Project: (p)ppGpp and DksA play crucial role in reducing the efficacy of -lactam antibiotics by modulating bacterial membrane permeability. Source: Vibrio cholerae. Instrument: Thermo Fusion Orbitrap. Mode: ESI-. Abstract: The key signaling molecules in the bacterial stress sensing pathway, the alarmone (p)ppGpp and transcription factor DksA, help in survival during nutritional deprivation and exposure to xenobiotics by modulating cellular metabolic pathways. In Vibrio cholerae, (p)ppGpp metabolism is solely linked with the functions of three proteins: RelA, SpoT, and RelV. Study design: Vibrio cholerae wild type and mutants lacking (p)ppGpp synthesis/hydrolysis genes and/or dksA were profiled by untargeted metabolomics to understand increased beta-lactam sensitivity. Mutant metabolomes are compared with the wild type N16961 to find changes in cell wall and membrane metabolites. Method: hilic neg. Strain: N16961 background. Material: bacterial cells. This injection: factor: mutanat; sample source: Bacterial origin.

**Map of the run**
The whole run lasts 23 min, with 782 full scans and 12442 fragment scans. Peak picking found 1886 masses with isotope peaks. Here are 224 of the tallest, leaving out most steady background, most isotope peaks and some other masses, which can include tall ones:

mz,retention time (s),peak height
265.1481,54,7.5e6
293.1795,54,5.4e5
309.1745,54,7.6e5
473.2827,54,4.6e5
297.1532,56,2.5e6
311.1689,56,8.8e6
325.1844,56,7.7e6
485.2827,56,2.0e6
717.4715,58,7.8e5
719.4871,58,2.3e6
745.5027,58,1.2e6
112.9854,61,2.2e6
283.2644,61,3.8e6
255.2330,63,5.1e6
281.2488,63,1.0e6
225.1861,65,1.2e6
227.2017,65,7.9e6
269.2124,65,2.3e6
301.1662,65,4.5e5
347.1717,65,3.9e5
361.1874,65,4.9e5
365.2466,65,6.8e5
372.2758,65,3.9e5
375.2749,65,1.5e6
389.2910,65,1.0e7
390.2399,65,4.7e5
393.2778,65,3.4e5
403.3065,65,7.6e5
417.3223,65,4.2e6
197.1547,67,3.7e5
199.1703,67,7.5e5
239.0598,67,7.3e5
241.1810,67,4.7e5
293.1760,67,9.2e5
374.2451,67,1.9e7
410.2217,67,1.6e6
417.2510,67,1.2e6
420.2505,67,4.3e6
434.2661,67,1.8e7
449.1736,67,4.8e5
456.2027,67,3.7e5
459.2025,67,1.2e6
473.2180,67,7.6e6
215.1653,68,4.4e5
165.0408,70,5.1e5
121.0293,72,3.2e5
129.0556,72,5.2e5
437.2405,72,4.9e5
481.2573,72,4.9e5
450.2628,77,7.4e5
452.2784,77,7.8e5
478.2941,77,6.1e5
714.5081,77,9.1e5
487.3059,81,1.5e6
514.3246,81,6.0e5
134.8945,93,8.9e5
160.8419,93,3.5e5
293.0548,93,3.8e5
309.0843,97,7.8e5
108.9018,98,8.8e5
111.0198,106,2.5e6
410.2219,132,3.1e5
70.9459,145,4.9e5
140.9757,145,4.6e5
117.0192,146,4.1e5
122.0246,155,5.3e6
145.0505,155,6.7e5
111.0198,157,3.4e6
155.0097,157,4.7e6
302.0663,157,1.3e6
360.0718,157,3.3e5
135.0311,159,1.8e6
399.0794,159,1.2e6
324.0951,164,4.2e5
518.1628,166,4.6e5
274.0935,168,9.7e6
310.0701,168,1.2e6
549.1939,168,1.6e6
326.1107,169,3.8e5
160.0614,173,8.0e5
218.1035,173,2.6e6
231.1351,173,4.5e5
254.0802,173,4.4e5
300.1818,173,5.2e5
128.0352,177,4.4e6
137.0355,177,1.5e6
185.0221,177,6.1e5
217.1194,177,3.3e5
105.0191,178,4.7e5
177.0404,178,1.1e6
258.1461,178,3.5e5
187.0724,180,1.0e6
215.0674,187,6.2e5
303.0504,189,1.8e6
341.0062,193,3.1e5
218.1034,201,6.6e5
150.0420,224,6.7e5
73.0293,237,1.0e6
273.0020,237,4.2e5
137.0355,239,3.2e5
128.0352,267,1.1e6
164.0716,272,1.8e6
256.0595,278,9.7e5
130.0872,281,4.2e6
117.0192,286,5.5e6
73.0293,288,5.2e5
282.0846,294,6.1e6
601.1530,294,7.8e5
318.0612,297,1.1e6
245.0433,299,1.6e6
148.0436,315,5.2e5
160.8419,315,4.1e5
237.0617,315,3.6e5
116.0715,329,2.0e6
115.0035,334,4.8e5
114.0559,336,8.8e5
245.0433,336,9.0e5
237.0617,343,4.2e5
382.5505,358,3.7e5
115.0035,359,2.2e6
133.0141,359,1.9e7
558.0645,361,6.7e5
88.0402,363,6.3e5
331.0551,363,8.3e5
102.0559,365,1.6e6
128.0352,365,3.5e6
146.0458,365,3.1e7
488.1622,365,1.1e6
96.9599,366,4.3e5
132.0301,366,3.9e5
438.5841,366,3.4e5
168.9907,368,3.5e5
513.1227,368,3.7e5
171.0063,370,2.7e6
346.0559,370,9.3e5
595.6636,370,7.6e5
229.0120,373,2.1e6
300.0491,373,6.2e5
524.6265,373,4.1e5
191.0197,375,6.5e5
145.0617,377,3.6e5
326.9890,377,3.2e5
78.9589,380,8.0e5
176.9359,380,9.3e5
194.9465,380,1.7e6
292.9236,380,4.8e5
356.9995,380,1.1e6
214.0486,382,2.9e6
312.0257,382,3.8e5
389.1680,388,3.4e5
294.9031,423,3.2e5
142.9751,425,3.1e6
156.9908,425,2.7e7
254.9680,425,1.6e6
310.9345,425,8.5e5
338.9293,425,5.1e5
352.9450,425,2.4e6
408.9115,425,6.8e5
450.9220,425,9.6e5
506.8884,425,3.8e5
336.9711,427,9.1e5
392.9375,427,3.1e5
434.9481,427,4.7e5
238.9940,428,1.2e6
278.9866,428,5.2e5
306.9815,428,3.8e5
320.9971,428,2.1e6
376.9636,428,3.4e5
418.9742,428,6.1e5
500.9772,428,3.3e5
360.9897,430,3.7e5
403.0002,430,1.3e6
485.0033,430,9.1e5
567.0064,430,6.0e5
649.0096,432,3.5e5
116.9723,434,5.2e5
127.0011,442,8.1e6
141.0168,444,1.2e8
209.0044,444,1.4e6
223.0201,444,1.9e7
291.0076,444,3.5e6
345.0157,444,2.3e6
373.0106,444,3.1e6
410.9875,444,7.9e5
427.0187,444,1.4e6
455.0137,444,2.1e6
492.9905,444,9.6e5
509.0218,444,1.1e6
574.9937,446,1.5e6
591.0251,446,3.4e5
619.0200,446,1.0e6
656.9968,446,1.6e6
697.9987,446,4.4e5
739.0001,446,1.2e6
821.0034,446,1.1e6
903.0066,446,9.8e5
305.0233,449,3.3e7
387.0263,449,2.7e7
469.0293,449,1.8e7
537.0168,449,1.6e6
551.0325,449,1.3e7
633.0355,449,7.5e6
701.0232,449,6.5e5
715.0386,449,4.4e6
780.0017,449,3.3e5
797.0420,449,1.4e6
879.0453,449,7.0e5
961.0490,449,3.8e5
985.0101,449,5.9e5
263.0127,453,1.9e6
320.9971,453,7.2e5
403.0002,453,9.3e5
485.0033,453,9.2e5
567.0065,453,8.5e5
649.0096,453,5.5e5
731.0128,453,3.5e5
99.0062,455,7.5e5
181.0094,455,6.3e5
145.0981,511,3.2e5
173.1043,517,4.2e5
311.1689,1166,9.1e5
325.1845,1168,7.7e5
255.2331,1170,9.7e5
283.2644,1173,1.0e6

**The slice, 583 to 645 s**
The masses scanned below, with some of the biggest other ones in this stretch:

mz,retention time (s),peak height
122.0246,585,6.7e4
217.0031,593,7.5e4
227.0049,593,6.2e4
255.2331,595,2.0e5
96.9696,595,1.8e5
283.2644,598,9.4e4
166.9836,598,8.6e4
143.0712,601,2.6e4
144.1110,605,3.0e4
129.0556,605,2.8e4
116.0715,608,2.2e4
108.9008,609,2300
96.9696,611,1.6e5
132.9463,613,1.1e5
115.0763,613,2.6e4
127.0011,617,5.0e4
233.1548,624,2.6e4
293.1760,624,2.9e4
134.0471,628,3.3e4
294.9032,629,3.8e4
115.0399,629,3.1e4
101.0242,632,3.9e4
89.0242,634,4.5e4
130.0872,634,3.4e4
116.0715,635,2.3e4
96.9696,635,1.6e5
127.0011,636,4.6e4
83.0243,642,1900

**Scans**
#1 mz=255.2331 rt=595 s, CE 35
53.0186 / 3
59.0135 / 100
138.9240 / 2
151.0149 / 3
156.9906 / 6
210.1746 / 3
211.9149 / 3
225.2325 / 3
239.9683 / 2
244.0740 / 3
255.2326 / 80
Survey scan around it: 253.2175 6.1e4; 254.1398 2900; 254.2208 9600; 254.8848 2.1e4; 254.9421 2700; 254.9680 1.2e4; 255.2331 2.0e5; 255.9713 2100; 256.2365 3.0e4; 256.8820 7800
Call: Ion C16H31O2-, likely [M-H]- of C16H32O2; structure open.
Possible structures for C16H32O2 [M-H]- (probability): Tetradecyl acetate, CCCCCCCCCCCCCCOC(C)=O: 13%; tetradecan-2-yl acetate, CCCCCCCCCCCCC(C)OC(C)=O: 3%; not listed: 84%
Fragment ions: 59.0135 C2H3O2- loss of C14H28; 255.2326 C16H31O2- precursor

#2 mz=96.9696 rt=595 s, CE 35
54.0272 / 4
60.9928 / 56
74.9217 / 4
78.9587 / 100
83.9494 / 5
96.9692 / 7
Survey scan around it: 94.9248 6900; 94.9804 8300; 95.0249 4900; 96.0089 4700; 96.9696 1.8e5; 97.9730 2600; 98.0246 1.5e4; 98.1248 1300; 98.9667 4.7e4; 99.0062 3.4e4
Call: Reads as inorganic or metal-containing ion.

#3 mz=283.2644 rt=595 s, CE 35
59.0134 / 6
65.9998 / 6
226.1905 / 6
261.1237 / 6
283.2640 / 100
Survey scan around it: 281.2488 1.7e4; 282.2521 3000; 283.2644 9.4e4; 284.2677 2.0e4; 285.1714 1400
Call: Ion C18H35O2-, likely [M-H]- of C18H36O2; structure open.

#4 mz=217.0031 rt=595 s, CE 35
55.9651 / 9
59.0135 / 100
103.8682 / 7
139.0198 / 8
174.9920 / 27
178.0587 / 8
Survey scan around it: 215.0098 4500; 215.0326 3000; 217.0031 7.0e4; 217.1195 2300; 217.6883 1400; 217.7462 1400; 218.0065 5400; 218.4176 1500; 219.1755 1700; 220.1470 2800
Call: Ranked ion formulas (unconfirmed): C4H11O6P2- 0.13. Losses from the precursor: C2H2O to 174.9920.

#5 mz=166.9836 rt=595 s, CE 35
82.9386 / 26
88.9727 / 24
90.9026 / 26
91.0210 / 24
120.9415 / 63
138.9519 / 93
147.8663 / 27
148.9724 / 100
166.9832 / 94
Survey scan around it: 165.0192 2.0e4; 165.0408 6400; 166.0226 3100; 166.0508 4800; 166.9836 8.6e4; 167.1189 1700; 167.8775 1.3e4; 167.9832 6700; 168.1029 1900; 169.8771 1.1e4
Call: Reads as inorganic or metal-containing ion. A better scan would help confirm this.

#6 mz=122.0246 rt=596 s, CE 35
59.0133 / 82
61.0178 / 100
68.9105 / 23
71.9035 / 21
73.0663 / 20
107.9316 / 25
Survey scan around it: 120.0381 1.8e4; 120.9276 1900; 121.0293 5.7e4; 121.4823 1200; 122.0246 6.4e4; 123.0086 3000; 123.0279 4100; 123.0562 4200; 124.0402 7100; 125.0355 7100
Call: Ion formula probably C6H4NO2-. A better scan would help confirm this.

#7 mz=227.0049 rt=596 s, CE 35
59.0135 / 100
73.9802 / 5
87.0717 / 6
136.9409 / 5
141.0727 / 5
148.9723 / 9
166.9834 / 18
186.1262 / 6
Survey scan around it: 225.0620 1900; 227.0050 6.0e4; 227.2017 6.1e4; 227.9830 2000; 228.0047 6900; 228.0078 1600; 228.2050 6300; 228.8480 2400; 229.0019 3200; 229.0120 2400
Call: Unknown. The spectrum may be mixed.

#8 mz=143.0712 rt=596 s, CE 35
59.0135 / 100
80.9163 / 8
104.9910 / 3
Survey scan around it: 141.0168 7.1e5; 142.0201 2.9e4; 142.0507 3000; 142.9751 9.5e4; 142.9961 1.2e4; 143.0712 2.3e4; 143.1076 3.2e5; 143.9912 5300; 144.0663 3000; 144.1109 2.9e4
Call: Ion C7H11O3-, likely [M-H]- of C7H12O3; structure open. The spectrum may be mixed.
Fragment ions: 59.0135 C2H3O2- loss of C5H8O

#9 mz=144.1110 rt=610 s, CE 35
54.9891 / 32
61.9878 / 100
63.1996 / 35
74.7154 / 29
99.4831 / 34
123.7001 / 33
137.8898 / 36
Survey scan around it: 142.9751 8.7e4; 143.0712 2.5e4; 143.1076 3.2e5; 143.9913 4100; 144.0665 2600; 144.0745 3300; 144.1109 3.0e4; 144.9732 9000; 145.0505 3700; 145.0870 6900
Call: Ion formula probably C8H15O2-. The selected precursor is its M+1 isotope peak.

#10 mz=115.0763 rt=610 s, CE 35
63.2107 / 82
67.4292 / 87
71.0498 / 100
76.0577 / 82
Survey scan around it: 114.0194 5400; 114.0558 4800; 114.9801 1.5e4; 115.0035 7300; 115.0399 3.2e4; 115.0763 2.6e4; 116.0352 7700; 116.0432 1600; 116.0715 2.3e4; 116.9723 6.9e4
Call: The ion is C6H11O2-. A better scan would help confirm this. Much of the strong signal is not assigned to this ion. The spectrum may be mixed.

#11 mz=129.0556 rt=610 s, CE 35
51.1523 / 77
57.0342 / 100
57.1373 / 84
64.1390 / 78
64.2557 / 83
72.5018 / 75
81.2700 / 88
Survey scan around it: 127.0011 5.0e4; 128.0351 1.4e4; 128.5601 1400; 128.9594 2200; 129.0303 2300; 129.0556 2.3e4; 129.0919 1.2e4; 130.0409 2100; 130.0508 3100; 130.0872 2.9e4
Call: The ion is C6H9O3-. A better scan would help confirm this. Much of the strong signal is not assigned to this ion.

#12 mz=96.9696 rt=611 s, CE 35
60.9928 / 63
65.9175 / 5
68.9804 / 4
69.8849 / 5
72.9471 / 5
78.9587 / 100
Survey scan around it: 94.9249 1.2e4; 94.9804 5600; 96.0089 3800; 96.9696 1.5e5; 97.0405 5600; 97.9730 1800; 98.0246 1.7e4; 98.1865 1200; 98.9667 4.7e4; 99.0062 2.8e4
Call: Ion formula probably CH2ClO3-. A better scan would help confirm this.
Possible structures (probability): chloromethanetriol, OC(O)(O)Cl as [M-H]-: 19%; Carbonic acid, O=C(O)O as [M+Cl]-: 3%; not listed: 78%
Fragment ions: 60.9928 CHO3- loss of HCl; 78.9587 CClO2- loss of H2O

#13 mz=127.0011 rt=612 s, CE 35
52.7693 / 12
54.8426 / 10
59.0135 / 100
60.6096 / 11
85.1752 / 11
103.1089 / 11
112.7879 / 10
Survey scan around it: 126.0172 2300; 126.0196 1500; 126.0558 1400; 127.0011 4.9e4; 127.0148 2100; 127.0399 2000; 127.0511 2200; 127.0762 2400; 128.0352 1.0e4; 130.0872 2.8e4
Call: Ion formula probably C3H4NaO4-. This ion alone may not settle the call.
Fragment ions: 59.0135 C2H3O2- loss of CHNaO2

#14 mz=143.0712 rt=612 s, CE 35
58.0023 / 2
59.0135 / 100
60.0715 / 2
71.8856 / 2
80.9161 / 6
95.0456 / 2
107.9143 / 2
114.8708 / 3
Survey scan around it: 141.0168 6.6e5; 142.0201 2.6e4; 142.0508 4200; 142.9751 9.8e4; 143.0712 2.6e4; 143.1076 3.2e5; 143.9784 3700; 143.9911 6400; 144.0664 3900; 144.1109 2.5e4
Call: Ion C7H11O3-, likely [M-H]- of C7H12O3; structure open. A better scan would help confirm this. The spectrum may be mixed.
Fragment ions: 59.0135 C2H3O2- loss of C5H8O

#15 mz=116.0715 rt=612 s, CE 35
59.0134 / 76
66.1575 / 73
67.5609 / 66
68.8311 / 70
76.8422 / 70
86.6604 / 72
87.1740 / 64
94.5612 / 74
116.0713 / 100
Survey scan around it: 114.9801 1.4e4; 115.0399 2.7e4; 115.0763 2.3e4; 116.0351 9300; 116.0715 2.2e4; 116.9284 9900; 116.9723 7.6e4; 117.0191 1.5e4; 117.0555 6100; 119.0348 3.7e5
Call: The ion is C5H10NO2-. A better scan would help confirm this. Much of the strong signal is not assigned to this ion.

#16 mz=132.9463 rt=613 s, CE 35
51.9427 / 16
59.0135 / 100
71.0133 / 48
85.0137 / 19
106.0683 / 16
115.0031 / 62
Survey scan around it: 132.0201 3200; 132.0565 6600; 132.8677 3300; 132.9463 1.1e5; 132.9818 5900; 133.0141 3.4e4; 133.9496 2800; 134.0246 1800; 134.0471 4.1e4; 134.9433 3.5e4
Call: No confident match or formula.

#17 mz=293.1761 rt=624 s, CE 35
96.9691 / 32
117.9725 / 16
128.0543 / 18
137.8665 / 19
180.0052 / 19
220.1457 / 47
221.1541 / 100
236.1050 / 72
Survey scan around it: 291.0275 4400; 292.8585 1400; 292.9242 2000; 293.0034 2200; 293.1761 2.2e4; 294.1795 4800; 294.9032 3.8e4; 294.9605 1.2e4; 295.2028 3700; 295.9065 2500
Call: The ion is C17H25O4-.
Fragment ions: 220.1457 C14H20O2-•; 221.1541 C14H21O2- loss of C3H4O2; 236.1050 C13H16O4-•

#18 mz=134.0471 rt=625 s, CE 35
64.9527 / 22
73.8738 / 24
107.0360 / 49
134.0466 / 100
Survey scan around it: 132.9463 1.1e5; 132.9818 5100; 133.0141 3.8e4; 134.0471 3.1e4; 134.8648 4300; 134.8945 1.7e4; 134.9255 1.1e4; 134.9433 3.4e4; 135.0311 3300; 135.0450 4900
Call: The ion is C5H4N5-.
Fragment ions: 107.0360 C4H3N4- loss of HCN; 134.0466 C5H4N5- precursor

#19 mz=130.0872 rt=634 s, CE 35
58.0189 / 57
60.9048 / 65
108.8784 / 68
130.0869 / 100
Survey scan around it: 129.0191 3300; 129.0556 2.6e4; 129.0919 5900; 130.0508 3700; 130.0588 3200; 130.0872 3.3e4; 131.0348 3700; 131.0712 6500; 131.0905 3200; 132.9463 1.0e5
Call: Ion formula probably C6H12NO2-. A better scan would help confirm this. Much of the strong signal is not assigned to this ion.

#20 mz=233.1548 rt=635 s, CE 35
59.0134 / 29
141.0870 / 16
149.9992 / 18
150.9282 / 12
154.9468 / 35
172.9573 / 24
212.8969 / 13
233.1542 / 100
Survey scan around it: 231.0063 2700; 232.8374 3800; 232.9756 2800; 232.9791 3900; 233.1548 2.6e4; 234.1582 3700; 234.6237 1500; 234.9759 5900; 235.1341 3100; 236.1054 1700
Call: Ion formula probably C15H21O2-. A better scan would help confirm this.

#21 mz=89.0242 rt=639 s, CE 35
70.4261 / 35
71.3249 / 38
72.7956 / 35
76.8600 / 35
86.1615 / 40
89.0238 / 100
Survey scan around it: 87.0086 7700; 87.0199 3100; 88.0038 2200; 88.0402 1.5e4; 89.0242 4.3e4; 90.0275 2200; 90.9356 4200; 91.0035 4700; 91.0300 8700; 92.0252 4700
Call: Ion formula probably C3H5O3-. A better scan would help confirm this. Much of the strong signal is not assigned to this ion.

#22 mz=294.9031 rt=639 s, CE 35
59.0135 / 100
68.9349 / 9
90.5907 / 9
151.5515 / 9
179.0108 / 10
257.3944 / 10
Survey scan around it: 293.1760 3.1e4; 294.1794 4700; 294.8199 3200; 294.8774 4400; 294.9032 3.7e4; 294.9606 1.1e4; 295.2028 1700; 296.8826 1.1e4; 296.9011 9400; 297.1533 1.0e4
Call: Reads as salt cluster ion (C4H6O8ClK2-). A better scan would help confirm this.

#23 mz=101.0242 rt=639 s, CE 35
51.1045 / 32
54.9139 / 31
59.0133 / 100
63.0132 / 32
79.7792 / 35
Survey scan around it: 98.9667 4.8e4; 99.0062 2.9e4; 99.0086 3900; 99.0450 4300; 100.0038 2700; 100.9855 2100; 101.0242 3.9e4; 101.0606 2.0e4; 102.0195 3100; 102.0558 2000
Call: Ion formula probably C4H5O3-. Much of the strong signal is not assigned to this ion.

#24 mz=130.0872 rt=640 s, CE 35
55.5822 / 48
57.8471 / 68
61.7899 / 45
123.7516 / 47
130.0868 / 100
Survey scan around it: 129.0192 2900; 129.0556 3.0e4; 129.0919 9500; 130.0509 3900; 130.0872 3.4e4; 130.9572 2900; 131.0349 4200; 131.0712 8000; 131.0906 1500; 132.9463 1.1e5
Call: Ion formula probably C6H12NO2-. A better scan would help confirm this. Much of the strong signal is not assigned to this ion.

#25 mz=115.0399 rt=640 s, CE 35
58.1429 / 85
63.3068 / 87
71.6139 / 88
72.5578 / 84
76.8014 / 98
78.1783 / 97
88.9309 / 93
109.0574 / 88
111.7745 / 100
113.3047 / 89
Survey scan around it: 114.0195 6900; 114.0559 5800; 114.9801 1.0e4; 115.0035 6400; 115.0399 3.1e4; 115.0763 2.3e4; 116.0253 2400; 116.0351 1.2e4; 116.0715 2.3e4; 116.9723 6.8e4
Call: Ion formula probably C5H7O3-. A better scan would help confirm this. Much of the strong signal is not assigned to this ion. The spectrum may be mixed.

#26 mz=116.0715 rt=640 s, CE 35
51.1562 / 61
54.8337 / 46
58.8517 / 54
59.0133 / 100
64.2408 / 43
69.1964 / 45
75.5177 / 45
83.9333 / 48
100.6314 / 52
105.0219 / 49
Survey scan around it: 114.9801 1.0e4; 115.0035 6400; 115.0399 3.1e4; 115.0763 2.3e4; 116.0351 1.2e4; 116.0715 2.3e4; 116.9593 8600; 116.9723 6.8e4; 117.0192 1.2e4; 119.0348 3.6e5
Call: Ion C5H10NO2-, likely [M-H]- of C5H11NO2; structure open. Much of the strong signal is not assigned to this ion.

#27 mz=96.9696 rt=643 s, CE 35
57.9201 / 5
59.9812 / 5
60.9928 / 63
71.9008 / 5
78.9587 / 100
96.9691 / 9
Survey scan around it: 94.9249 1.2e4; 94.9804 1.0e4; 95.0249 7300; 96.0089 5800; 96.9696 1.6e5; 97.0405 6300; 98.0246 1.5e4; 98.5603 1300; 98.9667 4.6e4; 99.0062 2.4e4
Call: Ion formula probably CH2ClO3-. A better scan would help confirm this.
Possible structures (probability): chloromethanetriol, OC(O)(O)Cl as [M-H]-: 18%; Carbonic acid, O=C(O)O as [M+Cl]-: 3%; not listed: 79%
Fragment ions: 60.9928 CHO3- loss of HCl; 78.9587 CClO2- loss of H2O; 96.9691 CH2ClO3- precursor

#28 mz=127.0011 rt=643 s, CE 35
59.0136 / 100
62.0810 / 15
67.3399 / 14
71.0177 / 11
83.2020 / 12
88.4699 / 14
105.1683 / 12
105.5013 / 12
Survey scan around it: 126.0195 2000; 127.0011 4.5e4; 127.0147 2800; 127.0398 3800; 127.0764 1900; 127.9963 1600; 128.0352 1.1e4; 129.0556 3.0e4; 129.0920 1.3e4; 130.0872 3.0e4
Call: Ion C3H4NaO4-, likely [M+Na-2H]- of C3H6O4; structure open. This ion alone may not settle the call.
Fragment ions: 59.0136 C2H3O2- loss of CHNaO2

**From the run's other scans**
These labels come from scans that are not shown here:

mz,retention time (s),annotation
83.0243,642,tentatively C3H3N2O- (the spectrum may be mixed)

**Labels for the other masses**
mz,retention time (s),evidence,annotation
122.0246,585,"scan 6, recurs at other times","tentatively C6H4NO2- (perhaps background, or a peak's tail)"
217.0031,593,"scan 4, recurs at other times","unknown (perhaps background, or a peak's tail)"
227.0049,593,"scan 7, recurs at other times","unknown (perhaps background, or a peak's tail)"
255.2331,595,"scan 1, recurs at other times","probably C16H32O2 [M-H]- (perhaps background, or a peak's tail)"
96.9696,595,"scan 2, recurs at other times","probably an inorganic or metal-containing ion (perhaps background, or a peak's tail)"
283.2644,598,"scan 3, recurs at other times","probably C18H36O2 [M-H]- (perhaps background, or a peak's tail)"
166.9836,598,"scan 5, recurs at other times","probably an inorganic or metal-containing ion (perhaps background, or a peak's tail)"
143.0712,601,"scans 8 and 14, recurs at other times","probably C7H12O3 [M-H]- (the spectrum may be mixed) (perhaps background, or a peak's tail)"
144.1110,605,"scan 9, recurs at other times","perhaps an isotope peak of C8H15O2- (perhaps background, or a peak's tail)"
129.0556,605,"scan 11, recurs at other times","probably C6H9O3- (the spectrum may be mixed) (perhaps background, or a peak's tail)"
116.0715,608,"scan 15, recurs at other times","probably C5H10NO2- (the spectrum may be mixed) (perhaps background, or a peak's tail)"
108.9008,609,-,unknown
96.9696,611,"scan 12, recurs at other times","tentatively CH2ClO3- (perhaps background, or a peak's tail)"
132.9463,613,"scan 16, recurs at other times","unknown (perhaps background, or a peak's tail)"
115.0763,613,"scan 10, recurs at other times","probably C6H11O2- (the spectrum may be mixed) (perhaps background, or a peak's tail)"
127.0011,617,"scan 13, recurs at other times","tentatively C3H4NaO4- (perhaps background, or a peak's tail)"
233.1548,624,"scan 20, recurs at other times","tentatively C15H21O2- (perhaps background, or a peak's tail)"
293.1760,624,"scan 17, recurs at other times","C17H25O4- (perhaps background, or a peak's tail)"
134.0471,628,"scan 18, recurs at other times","C5H4N5- (perhaps background, or a peak's tail)"
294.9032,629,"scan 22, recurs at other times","probably a salt cluster ion (perhaps background, or a peak's tail)"
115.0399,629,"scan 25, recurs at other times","tentatively C5H7O3- (the spectrum may be mixed) (perhaps background, or a peak's tail)"
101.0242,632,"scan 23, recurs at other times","tentatively C4H5O3- (the spectrum may be mixed) (perhaps background, or a peak's tail)"
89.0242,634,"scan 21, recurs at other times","tentatively C3H5O3- (the spectrum may be mixed) (perhaps background, or a peak's tail)"
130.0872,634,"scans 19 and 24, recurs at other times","tentatively C6H12NO2- (the spectrum may be mixed) (perhaps background, or a peak's tail)"
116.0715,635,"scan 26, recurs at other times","probably C5H11NO2 [M-H]- (the spectrum may be mixed) (perhaps background, or a peak's tail)"
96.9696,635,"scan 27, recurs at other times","tentatively CH2ClO3- (perhaps background, or a peak's tail)"
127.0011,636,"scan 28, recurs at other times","probably C3H6O4 [M+Na-2H]- (perhaps background, or a peak's tail)"